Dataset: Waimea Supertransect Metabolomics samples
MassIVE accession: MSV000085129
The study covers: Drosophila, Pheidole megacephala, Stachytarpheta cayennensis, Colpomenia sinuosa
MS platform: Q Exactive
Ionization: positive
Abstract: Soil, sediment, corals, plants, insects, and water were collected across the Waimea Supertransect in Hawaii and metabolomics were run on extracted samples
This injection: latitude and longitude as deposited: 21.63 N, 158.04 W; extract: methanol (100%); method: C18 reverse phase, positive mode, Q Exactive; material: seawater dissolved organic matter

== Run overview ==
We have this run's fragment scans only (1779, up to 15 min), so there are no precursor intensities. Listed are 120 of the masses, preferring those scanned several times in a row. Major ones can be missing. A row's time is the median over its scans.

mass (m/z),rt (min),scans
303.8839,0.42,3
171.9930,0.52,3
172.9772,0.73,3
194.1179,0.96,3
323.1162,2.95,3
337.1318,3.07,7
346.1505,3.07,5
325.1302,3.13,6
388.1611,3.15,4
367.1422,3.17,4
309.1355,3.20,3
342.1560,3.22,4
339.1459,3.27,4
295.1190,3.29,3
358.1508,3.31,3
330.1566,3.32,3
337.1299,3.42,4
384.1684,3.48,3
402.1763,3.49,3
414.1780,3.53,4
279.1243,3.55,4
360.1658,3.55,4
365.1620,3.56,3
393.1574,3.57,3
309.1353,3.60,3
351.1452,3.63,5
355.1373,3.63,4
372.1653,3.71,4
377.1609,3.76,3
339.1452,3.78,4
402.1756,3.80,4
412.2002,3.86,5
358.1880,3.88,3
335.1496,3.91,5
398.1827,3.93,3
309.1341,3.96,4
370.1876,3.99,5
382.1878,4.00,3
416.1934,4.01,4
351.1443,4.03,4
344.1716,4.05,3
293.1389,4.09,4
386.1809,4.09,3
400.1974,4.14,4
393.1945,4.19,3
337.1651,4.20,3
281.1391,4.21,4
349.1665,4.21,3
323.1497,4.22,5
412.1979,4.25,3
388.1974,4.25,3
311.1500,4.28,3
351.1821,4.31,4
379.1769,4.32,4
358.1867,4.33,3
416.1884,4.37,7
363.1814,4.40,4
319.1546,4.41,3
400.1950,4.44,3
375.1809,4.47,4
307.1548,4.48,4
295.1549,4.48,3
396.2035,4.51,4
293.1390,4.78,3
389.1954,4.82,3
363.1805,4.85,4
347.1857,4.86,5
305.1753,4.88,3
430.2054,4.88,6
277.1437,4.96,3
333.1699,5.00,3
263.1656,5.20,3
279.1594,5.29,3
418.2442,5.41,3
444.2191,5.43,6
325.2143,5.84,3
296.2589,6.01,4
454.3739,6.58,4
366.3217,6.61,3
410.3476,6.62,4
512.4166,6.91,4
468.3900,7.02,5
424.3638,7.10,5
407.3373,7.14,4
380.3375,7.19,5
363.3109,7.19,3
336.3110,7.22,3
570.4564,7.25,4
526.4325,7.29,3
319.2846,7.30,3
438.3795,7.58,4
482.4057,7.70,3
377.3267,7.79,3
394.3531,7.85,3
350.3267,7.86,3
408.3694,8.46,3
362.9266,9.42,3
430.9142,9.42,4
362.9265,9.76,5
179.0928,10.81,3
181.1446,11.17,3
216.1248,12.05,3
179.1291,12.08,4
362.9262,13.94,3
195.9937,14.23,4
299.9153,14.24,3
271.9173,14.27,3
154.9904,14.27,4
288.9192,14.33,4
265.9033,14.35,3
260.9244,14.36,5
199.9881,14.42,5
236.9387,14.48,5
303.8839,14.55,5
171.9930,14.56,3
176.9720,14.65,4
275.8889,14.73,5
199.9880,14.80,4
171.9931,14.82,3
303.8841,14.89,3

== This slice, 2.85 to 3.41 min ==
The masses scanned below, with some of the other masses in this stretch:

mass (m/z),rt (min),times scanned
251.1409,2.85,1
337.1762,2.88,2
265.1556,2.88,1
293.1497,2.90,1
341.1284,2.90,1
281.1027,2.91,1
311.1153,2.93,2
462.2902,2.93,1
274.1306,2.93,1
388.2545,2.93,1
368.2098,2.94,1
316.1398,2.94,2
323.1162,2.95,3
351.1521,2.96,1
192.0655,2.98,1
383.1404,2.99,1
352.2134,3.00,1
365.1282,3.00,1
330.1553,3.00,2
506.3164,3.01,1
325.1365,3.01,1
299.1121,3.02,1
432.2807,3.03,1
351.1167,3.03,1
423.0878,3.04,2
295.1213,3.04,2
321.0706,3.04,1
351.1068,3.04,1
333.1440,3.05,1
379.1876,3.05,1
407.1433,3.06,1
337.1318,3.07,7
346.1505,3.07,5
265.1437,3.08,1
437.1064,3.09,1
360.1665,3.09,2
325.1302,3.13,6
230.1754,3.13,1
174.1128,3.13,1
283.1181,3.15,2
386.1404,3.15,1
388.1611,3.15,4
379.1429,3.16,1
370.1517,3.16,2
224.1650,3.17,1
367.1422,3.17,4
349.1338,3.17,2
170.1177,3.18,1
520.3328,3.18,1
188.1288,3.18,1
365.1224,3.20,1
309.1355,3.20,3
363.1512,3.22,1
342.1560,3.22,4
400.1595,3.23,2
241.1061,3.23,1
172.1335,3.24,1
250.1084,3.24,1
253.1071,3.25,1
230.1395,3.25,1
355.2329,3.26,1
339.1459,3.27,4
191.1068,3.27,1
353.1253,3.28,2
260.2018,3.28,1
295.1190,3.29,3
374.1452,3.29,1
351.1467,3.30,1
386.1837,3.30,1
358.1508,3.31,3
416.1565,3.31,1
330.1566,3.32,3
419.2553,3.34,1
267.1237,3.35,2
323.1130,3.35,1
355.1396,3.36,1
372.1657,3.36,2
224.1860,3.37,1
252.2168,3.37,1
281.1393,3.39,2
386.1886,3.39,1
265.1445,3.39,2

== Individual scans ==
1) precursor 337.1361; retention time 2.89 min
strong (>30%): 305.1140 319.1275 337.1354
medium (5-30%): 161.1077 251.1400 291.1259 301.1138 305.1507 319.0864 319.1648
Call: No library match. No confident formula. Losses from the precursor: H2O to 319.1275. Small ions: 161.1077 C10H13N2+.

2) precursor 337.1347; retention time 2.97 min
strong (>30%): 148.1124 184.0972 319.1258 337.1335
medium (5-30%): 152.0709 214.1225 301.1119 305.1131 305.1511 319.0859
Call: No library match. No confident formula. Losses from the precursor: H2O to 319.1258. Small ions: 148.1124 C10H14N+.

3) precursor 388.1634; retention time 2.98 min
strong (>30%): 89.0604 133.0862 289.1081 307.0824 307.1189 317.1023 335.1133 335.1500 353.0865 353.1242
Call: Likely metal adduct ion. (p = 0.63)

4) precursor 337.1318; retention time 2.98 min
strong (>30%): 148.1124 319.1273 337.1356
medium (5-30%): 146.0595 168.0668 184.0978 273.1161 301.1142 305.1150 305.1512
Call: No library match. No confident formula. Losses from the precursor: CH2O2 + H2O to 273.1161. Small ions: 168.0668 C8H10NO3+, 148.1124 C10H14N+.

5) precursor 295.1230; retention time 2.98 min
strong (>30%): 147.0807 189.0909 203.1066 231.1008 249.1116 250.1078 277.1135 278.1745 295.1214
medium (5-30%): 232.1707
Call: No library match. No confident formula. Losses from the precursor: H2O to 277.1135.

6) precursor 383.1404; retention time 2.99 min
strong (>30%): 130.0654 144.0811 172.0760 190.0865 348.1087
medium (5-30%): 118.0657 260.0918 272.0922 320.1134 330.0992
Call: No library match. No confident formula. Small ions: 144.0811 C10H10N+, 130.0654 C9H8N+, 118.0657 C8H8N+.

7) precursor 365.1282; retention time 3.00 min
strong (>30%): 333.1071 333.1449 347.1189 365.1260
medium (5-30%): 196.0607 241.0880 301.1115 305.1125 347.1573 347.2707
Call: Best ion formula, uncertain: C18H22ClN2O4+. A better scan would help confirm this. (p = 0.63).
Candidates for C18H21ClN2O4 [M+H]+, with the chance of each: COCC1CCCN1C(=O)c1onc(-c2ccc(Cl)cc2)c1C(C)O, p=20%; COCC1CCCN1C(=O)c1c(-c2ccc(Cl)cc2)noc1C(C)O, p=16%; none of these, p=64%
Peak assignments: 365.1260 precursor; 347.1189 C18H20ClN2O3+ (H2O lost); 301.1115 C17H18ClN2O+ (CH2O2 + H2O lost); 241.0880 C15H13O3+ (C3H9ClN2O lost); 196.0607 C9H10NO4+ (C9H12ClN lost)

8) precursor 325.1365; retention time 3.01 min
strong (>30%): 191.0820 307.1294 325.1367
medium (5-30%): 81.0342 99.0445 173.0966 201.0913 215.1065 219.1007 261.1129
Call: Probably not a sample metabolite as such: calcium adduct ion, CaC10H27N3O4S+. (p = 0.59)

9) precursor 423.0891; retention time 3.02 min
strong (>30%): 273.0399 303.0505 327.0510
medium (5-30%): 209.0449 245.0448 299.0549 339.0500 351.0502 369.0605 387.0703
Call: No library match. Ranked ion formulas (unconfirmed): C17H20NaO11+, score 0.50. Losses from the precursor: 2 H2O to 387.0703.

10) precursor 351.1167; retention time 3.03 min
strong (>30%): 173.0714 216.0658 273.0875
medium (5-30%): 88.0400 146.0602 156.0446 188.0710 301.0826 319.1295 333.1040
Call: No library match. Ranked ion formulas (unconfirmed): C17H17F2N2O4+, score 0.61; C14H20N2NaO7+, score 0.26. If right, neutral C17H16F2N2O4, [M+H]+. Assuming C17H17F2N2O4+: assigned product ions: 273.0875 C14H13N2O4+, 216.0658 C12H10NO3+, 188.0710 C11H10NO2+, 173.0714 C10H9N2O+, 156.0446 C10H6NO+, 146.0602 C9H8NO+, 88.0400 C3H6NO2+.

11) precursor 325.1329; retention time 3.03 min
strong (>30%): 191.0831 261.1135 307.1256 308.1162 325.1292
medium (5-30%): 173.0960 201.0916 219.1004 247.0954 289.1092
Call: Probably not a sample metabolite as such: calcium adduct ion, CaC10H27N3O4S+. (p = 0.59)

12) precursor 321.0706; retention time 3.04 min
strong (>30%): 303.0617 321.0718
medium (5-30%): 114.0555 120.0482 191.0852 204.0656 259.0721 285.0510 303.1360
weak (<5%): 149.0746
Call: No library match. No confident formula. Losses from the precursor: H2O to 303.0617, 2 H2O to 285.0510. Small ions: 114.0555 C5H8NO2+.

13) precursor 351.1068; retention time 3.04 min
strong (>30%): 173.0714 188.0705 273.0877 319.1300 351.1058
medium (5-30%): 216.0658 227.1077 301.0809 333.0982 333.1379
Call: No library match. No confident formula. Losses from the precursor: H2O to 333.0982.

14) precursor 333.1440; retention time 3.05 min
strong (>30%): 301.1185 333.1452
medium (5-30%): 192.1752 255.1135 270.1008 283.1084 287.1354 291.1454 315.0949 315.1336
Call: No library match. No confident formula. Losses from the precursor: H2O to 315.1336, CH4O to 301.1185.

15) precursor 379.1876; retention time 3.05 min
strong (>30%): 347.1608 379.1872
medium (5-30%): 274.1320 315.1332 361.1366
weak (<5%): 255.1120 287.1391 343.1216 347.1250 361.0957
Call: Likely formula C19H26N2O6 ([M+H]+, ion C19H27N2O6+). (p = 0.84).
Peak assignments: 379.1872 precursor; 347.1608 C18H23N2O5+ (CH4O lost); 287.1391 C16H19N2O3+ (C3H8O3 lost)

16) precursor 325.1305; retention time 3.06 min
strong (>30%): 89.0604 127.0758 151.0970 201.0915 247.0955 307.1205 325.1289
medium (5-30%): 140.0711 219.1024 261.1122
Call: Probably not a sample metabolite as such: calcium adduct ion, CaC13H26O5Na+. (p = 0.60)

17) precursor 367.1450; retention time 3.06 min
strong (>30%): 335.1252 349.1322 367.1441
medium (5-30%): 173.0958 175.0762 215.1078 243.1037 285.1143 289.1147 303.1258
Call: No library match. No confident formula.

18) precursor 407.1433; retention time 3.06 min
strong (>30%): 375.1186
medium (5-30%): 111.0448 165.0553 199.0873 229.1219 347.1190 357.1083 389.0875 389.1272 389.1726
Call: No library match. No confident formula. Losses from the precursor: CH4O to 375.1186. Small ions: 111.0448 C6H7O2+.

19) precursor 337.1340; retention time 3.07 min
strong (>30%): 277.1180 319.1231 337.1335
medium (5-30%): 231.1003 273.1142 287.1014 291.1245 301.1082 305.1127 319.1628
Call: Probably not a sample metabolite as such: calcium adduct ion, CaC17H24NO2Na+. (p = 0.63)

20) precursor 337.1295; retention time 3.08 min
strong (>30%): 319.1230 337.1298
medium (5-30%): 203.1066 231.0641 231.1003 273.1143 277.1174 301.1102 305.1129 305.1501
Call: Best ion formula, uncertain: C17H21O7+.

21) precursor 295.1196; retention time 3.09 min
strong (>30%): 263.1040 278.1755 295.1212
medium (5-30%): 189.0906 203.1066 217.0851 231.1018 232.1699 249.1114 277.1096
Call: Best ion formula, uncertain: C15H19O6+.

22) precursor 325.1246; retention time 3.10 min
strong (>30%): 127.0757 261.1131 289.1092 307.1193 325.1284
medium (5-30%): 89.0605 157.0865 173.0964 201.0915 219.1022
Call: Best ion formula, uncertain: C14H22NaO7+. A better scan would help confirm this. (p = 0.73).
Peak assignments: 325.1284 precursor; 219.1022 C13H15O3+; 201.0915 C13H13O2+; 173.0964 C12H13O+; 157.0865 C8H13O3+ (C6H9NaO4 lost); 127.0757 C7H11O2+ (C7H11NaO5 lost); 89.0605 C4H9O2+

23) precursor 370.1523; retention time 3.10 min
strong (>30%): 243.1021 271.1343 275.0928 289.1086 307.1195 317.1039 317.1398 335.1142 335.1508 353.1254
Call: Likely formula C17H20O8 ([M+NH4]+, ion C17H24NO8+). (p = 0.85).
Peak assignments: 353.1254 C17H21O8+ (NH3 lost); 335.1142 C17H19O7+ (H2O + NH3 lost); 317.1039 C17H17O6+ (2 H2O + NH3 lost); 307.1195 C16H19O6+ (CH5NO2 lost); 289.1086 C16H17O5+; 275.0928 C15H15O5+; 243.1021 C15H15O3+

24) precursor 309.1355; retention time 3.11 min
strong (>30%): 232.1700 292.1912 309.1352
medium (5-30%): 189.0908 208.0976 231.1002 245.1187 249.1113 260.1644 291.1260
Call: Best ion formula, uncertain: C16H21O6+. Much of the strong signal is not assigned to this ion.

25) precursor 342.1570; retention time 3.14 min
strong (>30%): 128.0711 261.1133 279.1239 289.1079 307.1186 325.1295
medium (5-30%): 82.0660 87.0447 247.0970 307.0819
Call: Probably not a sample metabolite as such: calcium adduct ion, CaC12H30O8+. (p = 0.62)

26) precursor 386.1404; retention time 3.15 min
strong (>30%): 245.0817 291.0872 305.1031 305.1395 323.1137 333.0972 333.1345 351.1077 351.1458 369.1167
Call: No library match. No confident formula.

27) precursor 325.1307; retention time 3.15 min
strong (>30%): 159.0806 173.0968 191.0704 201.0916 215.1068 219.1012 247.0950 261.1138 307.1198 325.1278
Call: Likely formula C16H20O7 ([M+H]+, ion C16H21O7+). (p = 0.89).
Peak assignments: 325.1278 precursor; 307.1198 C16H19O6+ (H2O lost); 261.1138 C15H17O4+ (CH2O2 + H2O lost); 215.1068 C14H15O2+ (C2H6O5 lost); 201.0916 C13H13O2+ (C3H8O5 lost); 191.0704 C11H11O3+ (C5H10O4 lost); 173.0968 C12H13O+ (C4H8O6 lost); 159.0806 C11H11O+ (C5H10O6 lost)

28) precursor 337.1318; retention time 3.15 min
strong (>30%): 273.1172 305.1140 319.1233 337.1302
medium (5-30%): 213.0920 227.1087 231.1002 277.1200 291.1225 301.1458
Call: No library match. No confident formula. Losses from the precursor: H2O to 319.1233, CH2O2 + H2O to 273.1172.

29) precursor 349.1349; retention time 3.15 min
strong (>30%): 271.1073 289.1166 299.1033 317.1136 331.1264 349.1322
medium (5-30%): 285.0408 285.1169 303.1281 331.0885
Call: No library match. No confident formula. Losses from the precursor: H2O to 331.1264.

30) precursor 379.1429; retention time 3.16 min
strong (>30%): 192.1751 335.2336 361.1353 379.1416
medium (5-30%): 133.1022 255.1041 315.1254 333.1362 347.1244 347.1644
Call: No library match. No confident formula. Small ions: 133.1022 C10H13+.

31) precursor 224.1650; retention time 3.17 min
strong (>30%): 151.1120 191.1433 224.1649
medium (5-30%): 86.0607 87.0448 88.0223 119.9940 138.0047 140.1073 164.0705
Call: Likely formula C13H21NO2 ([M+H]+, ion C13H22NO2+). (p = 0.79).
Peak assignments: 224.1649 precursor; 151.1120 C10H15O+ (C3H7NO lost); 140.1073 C8H14NO+ (C5H8O lost); 87.0448 C4H7O2+ (C9H15N lost); 86.0607 C4H8NO+ (C9H14O lost)

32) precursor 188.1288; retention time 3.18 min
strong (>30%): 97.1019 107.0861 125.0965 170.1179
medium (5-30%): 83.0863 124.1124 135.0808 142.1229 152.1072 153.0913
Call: Tentatively 9-amino-9-oxononanoic acid, NC(=O)CCCCCCCC(=O)O (C9H17NO3, [M+H]+). (p = 0.53).
Candidates for C9H17NO3 [M+H]+, with the chance of each: 9-amino-9-oxononanoic acid, NC(=O)CCCCCCCC(=O)O, p=53%; 8-amino-7-oxononanoic acid, CC(N)C(=O)CCCCCC(=O)O, p=7%; 8-amino-2-methyl-8-oxooctanoic acid, CC(CCCCCC(N)=O)C(=O)O, p=5%; none of these, p=35%
Peak assignments: 170.1179 C9H16NO2+ (H2O lost); 153.0913 C9H13O2+ (H2O + NH3 lost); 152.1072 C9H14NO+ (2 H2O lost); 142.1229 C8H16NO+ (CH2O2 lost); 135.0808 C9H11O+ (2 H2O + NH3 lost); 125.0965 C8H13O+ (CH5NO2 lost); 124.1124 C8H14N+ (CH2O2 + H2O lost); 107.0861 C8H11+; 97.1019 C7H13+ (C2H5NO3 lost); 83.0863 C6H11+ (C3H7NO3 lost)

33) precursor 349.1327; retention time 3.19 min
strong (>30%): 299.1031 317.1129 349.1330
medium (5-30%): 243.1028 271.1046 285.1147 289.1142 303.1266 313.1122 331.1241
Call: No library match. No confident formula. Losses from the precursor: H2O to 331.1241, 2 H2O to 313.1122.

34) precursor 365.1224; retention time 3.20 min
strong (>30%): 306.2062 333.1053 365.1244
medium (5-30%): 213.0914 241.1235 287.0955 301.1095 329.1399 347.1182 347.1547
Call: Best ion formula, uncertain: C18H21O8+. A better scan would help confirm this. (p = 0.81).
Peak assignments: 365.1244 precursor; 301.1095 C17H17O5+ (CH2O2 + H2O lost); 241.1235 C16H17O2+ (C2H4O6 lost); 213.0914 C14H13O2+ (C4H8O6 lost)

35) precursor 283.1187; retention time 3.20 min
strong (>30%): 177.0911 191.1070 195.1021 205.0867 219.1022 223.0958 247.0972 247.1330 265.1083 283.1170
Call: Tentatively CC1CCC2C(=O)C(=O)OC3OC4(C)CCC1C32OO4 or a related isomer (C14H18O6, [M+H]+). (p = 0.51).
Candidates for C14H18O6 [M+H]+, with the chance of each: CC1CCC2C(=O)C(=O)OC3OC4(C)CCC1C32OO4, p=21%; none of these, p=79%
Peak assignments: 283.1170 precursor; 265.1083 C14H17O5+ (H2O lost); 247.0972 C14H15O4+ (2 H2O lost); 219.1022 C13H15O3+ (CH2O2 + H2O lost); 205.0867 C12H13O3+ (C2H6O3 lost); 195.1021 C11H15O3+ (C3H4O3 lost); 191.1070 C12H15O2+ (C2H4O4 lost); 177.0911 C11H13O2+ (C3H6O4 lost)

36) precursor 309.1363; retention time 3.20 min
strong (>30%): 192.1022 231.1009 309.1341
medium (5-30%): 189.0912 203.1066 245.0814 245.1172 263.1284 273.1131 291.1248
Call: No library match. No confident formula.

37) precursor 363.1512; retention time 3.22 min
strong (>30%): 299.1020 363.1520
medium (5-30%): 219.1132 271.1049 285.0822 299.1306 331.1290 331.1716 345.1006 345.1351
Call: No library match. No confident formula.

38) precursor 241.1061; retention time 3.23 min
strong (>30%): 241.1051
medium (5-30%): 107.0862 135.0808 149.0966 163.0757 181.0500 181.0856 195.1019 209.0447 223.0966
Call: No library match. No confident formula. Losses from the precursor: H2O to 223.0966, CH2O2 to 195.1019, C2H4O2 to 181.0856. Small ions: 107.0862 C8H11+.

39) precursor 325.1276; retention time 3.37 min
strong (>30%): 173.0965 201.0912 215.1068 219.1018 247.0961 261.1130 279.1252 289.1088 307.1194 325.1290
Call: Likely formula C16H20O7 ([M+H]+, ion C16H21O7+). (p = 0.86).
Peak assignments: 325.1290 precursor; 307.1194 C16H19O6+ (H2O lost); 289.1088 C16H17O5+ (2 H2O lost); 279.1252 C15H19O5+ (CH2O2 lost); 261.1130 C15H17O4+ (CH2O2 + H2O lost); 219.1018 C13H15O3+ (C3H6O4 lost); 215.1068 C14H15O2+ (C2H6O5 lost); 201.0912 C13H13O2+ (C3H8O5 lost); 173.0965 C12H13O+ (C4H8O6 lost)

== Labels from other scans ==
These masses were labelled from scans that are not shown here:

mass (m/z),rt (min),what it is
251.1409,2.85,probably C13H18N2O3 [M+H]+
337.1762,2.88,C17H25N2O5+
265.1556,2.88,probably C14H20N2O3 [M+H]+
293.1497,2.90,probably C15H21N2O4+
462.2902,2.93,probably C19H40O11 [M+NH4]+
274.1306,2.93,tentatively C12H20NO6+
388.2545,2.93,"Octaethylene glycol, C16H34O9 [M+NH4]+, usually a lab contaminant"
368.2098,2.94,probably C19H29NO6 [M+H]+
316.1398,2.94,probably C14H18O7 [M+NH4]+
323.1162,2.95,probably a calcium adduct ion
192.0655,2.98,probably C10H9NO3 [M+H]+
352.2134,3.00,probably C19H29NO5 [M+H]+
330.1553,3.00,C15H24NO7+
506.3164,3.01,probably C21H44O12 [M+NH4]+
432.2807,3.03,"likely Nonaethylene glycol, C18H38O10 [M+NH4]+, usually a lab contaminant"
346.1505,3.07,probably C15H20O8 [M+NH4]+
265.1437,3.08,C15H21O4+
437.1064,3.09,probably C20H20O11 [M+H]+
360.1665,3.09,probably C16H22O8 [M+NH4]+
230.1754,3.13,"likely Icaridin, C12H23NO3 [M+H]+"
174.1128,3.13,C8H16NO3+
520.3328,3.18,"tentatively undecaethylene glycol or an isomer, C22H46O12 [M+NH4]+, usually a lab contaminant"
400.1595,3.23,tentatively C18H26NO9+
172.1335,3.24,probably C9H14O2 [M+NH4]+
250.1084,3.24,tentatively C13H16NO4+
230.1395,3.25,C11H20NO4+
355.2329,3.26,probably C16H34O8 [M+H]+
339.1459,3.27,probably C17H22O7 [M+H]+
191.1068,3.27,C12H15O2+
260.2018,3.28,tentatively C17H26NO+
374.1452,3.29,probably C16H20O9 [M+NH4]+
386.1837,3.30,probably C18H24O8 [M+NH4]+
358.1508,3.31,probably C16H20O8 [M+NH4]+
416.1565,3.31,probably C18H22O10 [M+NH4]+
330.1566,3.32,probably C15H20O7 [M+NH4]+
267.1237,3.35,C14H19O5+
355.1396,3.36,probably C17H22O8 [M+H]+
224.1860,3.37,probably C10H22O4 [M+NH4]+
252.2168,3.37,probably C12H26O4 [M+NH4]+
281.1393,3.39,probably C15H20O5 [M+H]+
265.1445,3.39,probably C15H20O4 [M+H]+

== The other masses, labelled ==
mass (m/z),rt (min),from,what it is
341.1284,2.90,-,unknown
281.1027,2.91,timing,probably [M+H-H2O]+ of the molecule that gives 316.1398 (C14H18O7)
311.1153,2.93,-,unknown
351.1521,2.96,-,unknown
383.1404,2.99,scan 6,unknown
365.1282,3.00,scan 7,tentatively C18H22ClN2O4+
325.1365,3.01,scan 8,probably a calcium adduct ion
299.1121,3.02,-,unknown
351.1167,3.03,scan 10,unknown
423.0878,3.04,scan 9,unknown
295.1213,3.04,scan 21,tentatively C15H19O6+
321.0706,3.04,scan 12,unknown
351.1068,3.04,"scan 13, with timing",probably [M+Na]+ of the molecule that gives 346.1505 (C15H20O8)
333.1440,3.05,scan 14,unknown
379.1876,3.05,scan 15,probably C19H26N2O6 [M+H]+
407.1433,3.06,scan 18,unknown
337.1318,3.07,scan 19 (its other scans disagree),probably a calcium adduct ion
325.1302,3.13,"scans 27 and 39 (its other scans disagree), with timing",probably [M+H-H2O]+ of the molecule that gives 360.1665 (C16H22O8)
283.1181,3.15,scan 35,"tentatively CC1CCC2C(=O)C(=O)OC3OC4(C)CCC1C32OO4 or an isomer, C14H18O6 [M+H]+"
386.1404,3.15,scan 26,unknown
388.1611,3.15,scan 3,probably a metal adduct ion
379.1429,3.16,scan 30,unknown
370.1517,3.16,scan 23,probably C17H20O8 [M+NH4]+
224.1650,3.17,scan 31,probably C13H21NO2 [M+H]+
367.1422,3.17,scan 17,unknown
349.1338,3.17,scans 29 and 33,unknown
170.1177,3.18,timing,probably [M+H-H2O]+ of the molecule that gives 188.1288 (tentatively 9-amino-9-oxononanoic acid)
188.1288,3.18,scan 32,"tentatively 9-amino-9-oxononanoic acid, C9H17NO3 [M+H]+"
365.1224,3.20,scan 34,tentatively C18H21O8+
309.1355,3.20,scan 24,tentatively C16H21O6+ (the spectrum may be mixed)
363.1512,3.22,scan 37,unknown
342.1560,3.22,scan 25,probably a calcium adduct ion
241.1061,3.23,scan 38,unknown
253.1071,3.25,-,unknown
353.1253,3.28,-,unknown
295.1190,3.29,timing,probably [M+H-H2O]+ of the molecule that gives 330.1566 (C15H20O7)
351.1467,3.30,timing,probably [M+H-H2O]+ of the molecule that gives 386.1837 (C18H24O8)
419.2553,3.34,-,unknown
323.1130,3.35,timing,probably [M+H-H2O]+ of the molecule that gives 358.1508 (C16H20O8)
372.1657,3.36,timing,probably [M+NH4]+ of the molecule that gives 355.1396 (C17H22O8)
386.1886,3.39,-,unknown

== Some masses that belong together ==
- At 2.94 min, 2 masses probably come from one molecule, C14H18O7: 316.1398 [M+NH4]+ and 281.1027 [M+H-H2O]+.
- At 3.07 min, 2 masses probably come from one molecule, C15H20O8: 346.1505 [M+NH4]+ and 351.1068 [M+Na]+.
- At 3.09 min, 2 masses probably come from one molecule, C16H22O8: 360.1665 [M+NH4]+ and 325.1302 [M+H-H2O]+.
- At 3.18 min, 2 masses probably come from one molecule, tentatively 9-amino-9-oxononanoic acid (C9H17NO3): 188.1288 [M+H]+ and 170.1177 [M+H-H2O]+.
- At 3.30 min, 2 masses probably come from one molecule, C18H24O8: 386.1837 [M+NH4]+ and 351.1467 [M+H-H2O]+.
- At 3.31 min, 2 masses probably come from one molecule, C16H20O8: 358.1508 [M+NH4]+ and 323.1130 [M+H-H2O]+.
- At 3.32 min, 2 masses probably come from one molecule, C15H20O7: 330.1566 [M+NH4]+ and 295.1190 [M+H-H2O]+.
- At 3.36 min, 2 masses probably come from one molecule, C17H22O8: 355.1396 [M+H]+ and 372.1657 [M+NH4]+.